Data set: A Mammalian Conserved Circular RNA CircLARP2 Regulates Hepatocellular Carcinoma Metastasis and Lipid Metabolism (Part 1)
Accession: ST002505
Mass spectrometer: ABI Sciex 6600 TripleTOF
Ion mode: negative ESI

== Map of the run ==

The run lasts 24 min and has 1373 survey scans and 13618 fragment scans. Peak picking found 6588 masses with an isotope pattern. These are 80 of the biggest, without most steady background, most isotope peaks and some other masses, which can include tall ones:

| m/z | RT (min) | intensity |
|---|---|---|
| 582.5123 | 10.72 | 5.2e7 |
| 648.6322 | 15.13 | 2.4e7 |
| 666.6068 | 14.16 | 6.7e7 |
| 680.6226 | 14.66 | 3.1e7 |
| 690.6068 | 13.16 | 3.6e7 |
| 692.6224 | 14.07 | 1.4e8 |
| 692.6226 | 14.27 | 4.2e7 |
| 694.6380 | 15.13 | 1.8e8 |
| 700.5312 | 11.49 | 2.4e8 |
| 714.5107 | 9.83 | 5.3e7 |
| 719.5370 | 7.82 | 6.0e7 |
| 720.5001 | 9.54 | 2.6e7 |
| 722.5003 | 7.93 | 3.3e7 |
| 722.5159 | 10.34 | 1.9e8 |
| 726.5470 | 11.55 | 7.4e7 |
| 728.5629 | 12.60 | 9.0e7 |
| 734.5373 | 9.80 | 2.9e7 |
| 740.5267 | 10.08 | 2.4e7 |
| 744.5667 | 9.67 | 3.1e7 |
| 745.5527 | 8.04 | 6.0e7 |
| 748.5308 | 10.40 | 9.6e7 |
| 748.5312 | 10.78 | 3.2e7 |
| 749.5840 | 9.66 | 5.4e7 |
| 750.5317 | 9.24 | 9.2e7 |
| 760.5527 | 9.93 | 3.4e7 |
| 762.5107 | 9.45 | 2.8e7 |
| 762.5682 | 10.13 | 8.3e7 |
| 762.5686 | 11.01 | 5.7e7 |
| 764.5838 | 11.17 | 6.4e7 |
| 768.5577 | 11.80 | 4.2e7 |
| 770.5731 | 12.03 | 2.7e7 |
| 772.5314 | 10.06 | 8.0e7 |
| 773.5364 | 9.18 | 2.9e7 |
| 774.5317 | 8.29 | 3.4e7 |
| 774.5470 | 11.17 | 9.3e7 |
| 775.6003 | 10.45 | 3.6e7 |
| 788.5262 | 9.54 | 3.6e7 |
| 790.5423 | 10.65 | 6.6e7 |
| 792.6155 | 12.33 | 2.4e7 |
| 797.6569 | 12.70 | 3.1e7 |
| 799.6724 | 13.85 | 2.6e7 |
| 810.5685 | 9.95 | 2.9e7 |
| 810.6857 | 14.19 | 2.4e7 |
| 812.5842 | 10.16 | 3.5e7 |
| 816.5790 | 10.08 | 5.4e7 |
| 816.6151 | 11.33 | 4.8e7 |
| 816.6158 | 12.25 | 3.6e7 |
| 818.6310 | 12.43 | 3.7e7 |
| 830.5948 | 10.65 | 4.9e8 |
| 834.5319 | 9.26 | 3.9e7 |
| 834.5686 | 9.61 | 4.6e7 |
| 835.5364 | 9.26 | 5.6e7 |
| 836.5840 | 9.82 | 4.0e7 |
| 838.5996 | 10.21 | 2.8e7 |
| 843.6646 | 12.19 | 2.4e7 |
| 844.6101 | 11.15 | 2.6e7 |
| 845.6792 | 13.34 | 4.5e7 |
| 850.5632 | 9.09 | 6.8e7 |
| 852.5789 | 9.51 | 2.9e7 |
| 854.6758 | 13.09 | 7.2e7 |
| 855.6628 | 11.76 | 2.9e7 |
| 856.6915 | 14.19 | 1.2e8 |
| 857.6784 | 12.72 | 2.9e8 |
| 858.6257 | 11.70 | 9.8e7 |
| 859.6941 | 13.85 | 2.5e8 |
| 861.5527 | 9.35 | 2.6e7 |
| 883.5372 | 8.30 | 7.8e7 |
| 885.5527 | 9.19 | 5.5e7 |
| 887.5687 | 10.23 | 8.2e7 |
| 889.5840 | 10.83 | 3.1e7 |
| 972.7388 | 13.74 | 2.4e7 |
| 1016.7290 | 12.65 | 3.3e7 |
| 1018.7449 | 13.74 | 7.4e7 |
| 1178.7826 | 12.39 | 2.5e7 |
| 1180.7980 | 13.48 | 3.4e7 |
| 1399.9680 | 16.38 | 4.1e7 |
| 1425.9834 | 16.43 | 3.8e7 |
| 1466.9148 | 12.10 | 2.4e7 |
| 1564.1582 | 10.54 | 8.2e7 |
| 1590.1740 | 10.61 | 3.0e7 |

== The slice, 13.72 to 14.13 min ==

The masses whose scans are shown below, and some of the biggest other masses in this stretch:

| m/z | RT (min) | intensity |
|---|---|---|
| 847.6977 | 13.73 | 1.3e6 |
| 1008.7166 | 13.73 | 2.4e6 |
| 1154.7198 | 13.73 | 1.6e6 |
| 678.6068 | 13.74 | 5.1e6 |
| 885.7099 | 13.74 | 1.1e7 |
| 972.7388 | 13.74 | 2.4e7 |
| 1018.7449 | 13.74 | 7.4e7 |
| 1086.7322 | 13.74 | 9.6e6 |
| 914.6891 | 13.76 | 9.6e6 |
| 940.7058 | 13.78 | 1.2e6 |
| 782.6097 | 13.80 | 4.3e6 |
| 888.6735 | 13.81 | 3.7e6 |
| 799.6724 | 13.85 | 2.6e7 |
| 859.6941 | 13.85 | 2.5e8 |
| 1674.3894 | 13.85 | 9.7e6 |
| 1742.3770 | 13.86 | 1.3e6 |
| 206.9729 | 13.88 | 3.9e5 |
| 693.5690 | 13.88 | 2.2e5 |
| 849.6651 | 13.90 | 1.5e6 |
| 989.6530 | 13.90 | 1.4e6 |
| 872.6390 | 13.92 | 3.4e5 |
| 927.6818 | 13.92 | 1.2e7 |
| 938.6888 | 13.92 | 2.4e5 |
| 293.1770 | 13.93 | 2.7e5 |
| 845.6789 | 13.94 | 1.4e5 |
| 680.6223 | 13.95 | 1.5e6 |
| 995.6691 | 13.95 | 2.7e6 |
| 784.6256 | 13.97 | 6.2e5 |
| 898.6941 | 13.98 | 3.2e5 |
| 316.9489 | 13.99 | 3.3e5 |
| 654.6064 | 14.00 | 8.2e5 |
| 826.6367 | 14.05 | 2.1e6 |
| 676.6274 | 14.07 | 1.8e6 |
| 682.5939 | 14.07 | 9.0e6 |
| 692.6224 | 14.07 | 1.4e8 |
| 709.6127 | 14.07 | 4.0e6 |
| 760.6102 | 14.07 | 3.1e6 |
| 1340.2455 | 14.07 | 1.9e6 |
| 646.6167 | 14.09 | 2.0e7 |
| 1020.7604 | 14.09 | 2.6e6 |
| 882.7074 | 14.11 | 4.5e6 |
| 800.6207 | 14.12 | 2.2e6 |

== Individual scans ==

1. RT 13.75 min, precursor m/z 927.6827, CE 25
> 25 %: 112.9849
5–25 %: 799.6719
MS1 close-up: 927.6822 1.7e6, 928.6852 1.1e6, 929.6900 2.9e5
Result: The ion is C49H97N2NaO10P-. Another ion of the same compound would help confirm this.

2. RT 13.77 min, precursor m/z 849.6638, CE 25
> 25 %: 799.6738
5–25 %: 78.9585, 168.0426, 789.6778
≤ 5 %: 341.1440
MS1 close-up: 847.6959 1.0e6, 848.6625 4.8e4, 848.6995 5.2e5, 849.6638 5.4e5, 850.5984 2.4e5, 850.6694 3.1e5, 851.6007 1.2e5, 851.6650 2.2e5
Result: Ion formula probably C47H95ClN2O6P-.

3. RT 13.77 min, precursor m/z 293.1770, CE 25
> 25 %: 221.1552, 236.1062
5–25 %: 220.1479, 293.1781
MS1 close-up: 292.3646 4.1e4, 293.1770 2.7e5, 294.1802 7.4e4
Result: Likely formula C17H26O4 ([M-H]-, ion C17H25O4-). Confidence 0.99.
Peak assignments: 220.1479 C14H20O2-• | 221.1552 C14H21O2- loss of C3H4O2 | 236.1062 C13H16O4-• | 293.1781 C17H25O4- precursor
Candidates for C17H26O4 [M-H]-, with the chance of each: CC(C)(C)C1=CC(O)(CCC(=O)O)C=C(C(C)(C)C)C1=O 0.18 | CCOC(=O)C1=CC(O)(C(C)(C)C)C(=O)C(C(C)(C)C)=C1 0.04 | (3,5-ditert-butyl-4-hydroxyphenyl) 3-hydroxypropanoate, CC(C)(C)c1cc(OC(=O)CCO)cc(C(C)(C)C)c1O 0.04 | none of these 0.74

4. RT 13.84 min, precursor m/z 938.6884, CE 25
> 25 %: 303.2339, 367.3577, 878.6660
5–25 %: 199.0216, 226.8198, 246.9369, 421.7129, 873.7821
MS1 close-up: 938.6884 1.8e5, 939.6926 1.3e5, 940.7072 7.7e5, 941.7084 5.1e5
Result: Lipid: PC 20:4_24:0 (C52H96NO8P, [M+HCOO]-). Chain lengths come from the fragments; sn-positions and double-bond positions are open.
Peak assignments: 303.2339 C20H31O2- | 878.6660 C51H93NO8P- loss of C2H4O2

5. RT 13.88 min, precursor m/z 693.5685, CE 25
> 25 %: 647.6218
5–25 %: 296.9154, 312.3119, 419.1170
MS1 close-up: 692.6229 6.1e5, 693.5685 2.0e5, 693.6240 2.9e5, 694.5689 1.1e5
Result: Reads as inorganic or metal-containing ion. Confidence 0.65. The spectrum may be mixed.

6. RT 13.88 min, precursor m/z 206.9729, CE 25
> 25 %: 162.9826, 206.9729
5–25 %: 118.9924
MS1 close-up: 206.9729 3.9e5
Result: Reads as inorganic or metal-containing ion. This scan alone may not settle the call. Confidence 0.78.

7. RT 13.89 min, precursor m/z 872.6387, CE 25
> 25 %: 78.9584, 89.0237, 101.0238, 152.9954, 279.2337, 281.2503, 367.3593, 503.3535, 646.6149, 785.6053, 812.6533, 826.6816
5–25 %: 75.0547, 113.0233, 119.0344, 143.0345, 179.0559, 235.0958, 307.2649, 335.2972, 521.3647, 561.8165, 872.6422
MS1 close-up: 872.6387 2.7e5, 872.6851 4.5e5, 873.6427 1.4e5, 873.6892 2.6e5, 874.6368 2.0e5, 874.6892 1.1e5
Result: Likely formula C48H92NO10P ([M-H]-, ion C48H91NO10P-). Confidence 0.76. The spectrum may be mixed.
Peak assignments: 78.9584 O3P- | 101.0238 C4H5O3- | 119.0344 C4H7O4- | 143.0345 C6H7O4- | 152.9954 C3H6O5P- | 179.0559 C6H11O6- | 279.2337 C18H31O2- | 281.2503 C18H33O2- | 307.2649 C20H35O2- | 335.2972 C22H39O2- | 367.3593 C24H47O2- | 503.3535 C27H52O6P- | 521.3647 C30H52NO4P-• | 646.6149 C42H80NO3- | 872.6422 C48H91NO10P- precursor

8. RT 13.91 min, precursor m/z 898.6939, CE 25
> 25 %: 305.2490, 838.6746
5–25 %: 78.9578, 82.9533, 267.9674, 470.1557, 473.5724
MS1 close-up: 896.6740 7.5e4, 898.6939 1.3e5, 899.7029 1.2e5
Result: Likely formula C50H96NO7P ([M+HCOO]-, ion C51H97NO9P-). Confidence 0.87. Likely class: Glycerophospholipids. This scan alone may not settle the call.
Peak assignments: 305.2490 C20H33O2-

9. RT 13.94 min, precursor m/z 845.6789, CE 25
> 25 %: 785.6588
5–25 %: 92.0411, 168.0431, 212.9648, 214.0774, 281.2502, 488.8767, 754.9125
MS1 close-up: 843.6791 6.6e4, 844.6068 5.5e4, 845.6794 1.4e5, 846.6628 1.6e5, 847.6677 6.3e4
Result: [M+HCOO]- of SM 41:1;O2, C46H93N2O6P (rule-based lipid annotation).
Peak assignments: 168.0431 C4H11NO4P- | 281.2502 C18H33O2- | 785.6588 C45H90N2O6P- loss of C2H4O2

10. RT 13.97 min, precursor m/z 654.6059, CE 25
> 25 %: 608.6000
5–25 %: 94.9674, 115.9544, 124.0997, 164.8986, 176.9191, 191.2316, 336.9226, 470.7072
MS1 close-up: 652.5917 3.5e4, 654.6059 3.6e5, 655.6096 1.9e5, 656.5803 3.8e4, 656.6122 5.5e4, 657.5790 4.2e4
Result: The ion is C40H80NO5-. Confidence 0.91. Likely class: Sphingolipids.
Peak assignments: 608.6000 C39H78NO3- loss of CH2O2

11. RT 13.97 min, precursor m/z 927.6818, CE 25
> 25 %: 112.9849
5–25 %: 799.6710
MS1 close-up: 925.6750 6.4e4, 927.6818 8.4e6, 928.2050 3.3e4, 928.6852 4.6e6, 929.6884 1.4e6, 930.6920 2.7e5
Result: Comes out with scan 2, and the two masses fit one molecule, C47H95N2O6P, as [M+Cl]- there and [M+CF3COO]- here. From this scan alone: The ion is C49H97N2NaO10P-. Another ion of the same compound would help confirm this.

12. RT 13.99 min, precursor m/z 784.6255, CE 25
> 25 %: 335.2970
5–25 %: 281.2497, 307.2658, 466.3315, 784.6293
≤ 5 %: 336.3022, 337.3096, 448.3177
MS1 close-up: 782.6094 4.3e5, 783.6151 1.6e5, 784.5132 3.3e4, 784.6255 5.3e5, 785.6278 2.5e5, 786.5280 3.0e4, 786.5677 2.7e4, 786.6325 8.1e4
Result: Likely formula C45H88NO7P ([M-H]-, ion C45H87NO7P-). Confidence 0.98.
Peak assignments: 281.2497 C18H33O2- | 307.2658 C20H35O2- | 335.2970 C22H39O2- | 466.3315 C23H49NO6P- | 784.6293 C45H87NO7P- precursor

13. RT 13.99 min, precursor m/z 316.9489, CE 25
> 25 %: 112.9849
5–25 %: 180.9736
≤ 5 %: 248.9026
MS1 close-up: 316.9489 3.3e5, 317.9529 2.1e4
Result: Reads as inorganic or metal-containing ion. Confidence 0.80.

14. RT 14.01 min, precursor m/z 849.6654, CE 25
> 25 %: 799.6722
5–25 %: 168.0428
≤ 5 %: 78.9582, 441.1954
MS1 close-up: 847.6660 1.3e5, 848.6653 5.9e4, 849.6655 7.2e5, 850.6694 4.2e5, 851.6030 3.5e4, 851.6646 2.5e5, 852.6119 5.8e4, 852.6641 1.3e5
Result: Likely the lipid SM 42:1;O2 (C47H95N2O6P, [M+Cl]-). Confidence 0.71.
Peak assignments: 168.0428 C4H11NO4P-

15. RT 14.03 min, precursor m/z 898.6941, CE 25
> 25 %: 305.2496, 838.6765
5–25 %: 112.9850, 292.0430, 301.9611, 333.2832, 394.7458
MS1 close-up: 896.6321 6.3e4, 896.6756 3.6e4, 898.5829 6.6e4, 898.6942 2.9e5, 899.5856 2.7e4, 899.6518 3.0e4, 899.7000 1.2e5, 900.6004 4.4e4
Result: Tentatively the lipid PC O-42:3 (C50H96NO7P, [M+HCOO]-). Confidence 0.53.
Peak assignments: 305.2496 C20H33O2-

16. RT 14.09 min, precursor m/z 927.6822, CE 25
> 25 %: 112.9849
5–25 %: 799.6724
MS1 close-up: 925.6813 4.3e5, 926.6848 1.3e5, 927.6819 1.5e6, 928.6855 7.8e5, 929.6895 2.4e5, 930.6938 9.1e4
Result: Elutes with scan 14, and together they fit one molecule, C47H95N2O6P, as [M+Cl]- there and [M+CF3COO]- here. Going by this scan only: The ion is C49H97N2NaO10P-. Another ion of the same compound would help confirm this.

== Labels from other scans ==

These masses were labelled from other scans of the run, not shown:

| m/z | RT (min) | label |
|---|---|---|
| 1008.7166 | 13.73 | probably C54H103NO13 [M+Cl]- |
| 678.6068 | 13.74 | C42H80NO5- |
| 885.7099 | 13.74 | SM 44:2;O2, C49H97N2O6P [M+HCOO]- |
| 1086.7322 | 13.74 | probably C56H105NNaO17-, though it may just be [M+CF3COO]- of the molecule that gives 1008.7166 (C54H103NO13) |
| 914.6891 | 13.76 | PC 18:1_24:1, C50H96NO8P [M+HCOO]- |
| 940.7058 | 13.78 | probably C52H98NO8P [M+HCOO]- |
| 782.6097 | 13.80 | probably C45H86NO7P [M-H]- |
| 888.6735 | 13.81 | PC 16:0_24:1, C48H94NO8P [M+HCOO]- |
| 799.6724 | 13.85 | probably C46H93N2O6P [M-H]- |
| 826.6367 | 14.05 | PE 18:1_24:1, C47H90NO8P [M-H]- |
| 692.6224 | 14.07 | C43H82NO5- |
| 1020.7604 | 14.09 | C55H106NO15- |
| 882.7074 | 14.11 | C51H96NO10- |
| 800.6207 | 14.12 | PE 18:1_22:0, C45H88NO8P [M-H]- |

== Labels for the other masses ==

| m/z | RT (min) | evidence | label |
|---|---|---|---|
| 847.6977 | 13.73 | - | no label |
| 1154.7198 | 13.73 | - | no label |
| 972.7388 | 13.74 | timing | probably [M-H]- of the molecule that gives 1008.7166 (C54H103NO13) |
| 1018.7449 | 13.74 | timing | probably [M+HCOO]- of the molecule that gives 1008.7166 (C54H103NO13) |
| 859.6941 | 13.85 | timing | probably [M+HCOO]- of the molecule that gives 849.6651 (likely SM 42:1;O2) |
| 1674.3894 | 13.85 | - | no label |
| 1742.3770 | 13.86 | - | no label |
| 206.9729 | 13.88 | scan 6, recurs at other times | probably an inorganic or metal-containing ion (perhaps background, or a peak's tail) |
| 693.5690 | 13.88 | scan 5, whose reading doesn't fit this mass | no label |
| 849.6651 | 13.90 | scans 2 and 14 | likely SM 42:1;O2, C47H95N2O6P [M+Cl]- |
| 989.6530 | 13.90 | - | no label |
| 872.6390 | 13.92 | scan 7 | probably C48H92NO10P [M-H]- (the spectrum may be mixed) |
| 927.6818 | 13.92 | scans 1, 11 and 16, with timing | probably C49H97N2NaO10P-, though it may just be [M+CF3COO]- of the molecule that gives 849.6651 (likely SM 42:1;O2) |
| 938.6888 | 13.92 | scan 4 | PC 20:4_24:0, C52H96NO8P [M+HCOO]- |
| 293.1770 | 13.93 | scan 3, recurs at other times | probably C17H26O4 [M-H]- (perhaps background, or a peak's tail) |
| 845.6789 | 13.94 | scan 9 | SM 41:1;O2, C46H93N2O6P [M+HCOO]- |
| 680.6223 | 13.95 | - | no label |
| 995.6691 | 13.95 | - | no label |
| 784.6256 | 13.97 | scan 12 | probably C45H88NO7P [M-H]- |
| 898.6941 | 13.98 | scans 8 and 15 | tentatively PC O-42:3, C50H96NO7P [M+HCOO]- |
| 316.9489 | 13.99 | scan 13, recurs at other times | probably an inorganic or metal-containing ion (perhaps background, or a peak's tail) |
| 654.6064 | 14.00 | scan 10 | C40H80NO5- |
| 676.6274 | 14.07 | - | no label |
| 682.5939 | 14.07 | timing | probably [M+Cl]- of the molecule that gives 692.6224 (C42H81NO3) |
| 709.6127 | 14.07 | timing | probably [M+NO3]- of the molecule that gives 692.6224 (C42H81NO3) |
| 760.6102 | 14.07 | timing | probably [M+HCOO+HCOONa]- of the molecule that gives 692.6224 (C42H81NO3) |
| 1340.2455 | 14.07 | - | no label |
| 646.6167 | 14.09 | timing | probably [M-H]- of the molecule that gives 692.6224 (C42H81NO3) |

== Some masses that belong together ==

- At 13.73 min, 3 masses probably come from one molecule, C54H103NO13: 1008.7166 [M+Cl]-, 972.7388 [M-H]- and 1018.7449 [M+HCOO]-.
- At 13.90 min, 2 masses probably come from one molecule, likely SM 42:1;O2 (C47H95N2O6P): 849.6651 [M+Cl]- and 859.6941 [M+HCOO]-.
- At 14.07 min, 5 masses probably come from one molecule, C42H81NO3: 692.6224 [M+HCOO]-, 646.6167 [M-H]-, 682.5939 [M+Cl]-, 709.6127 [M+NO3]- and 760.6102 [M+HCOO+HCOONa]-.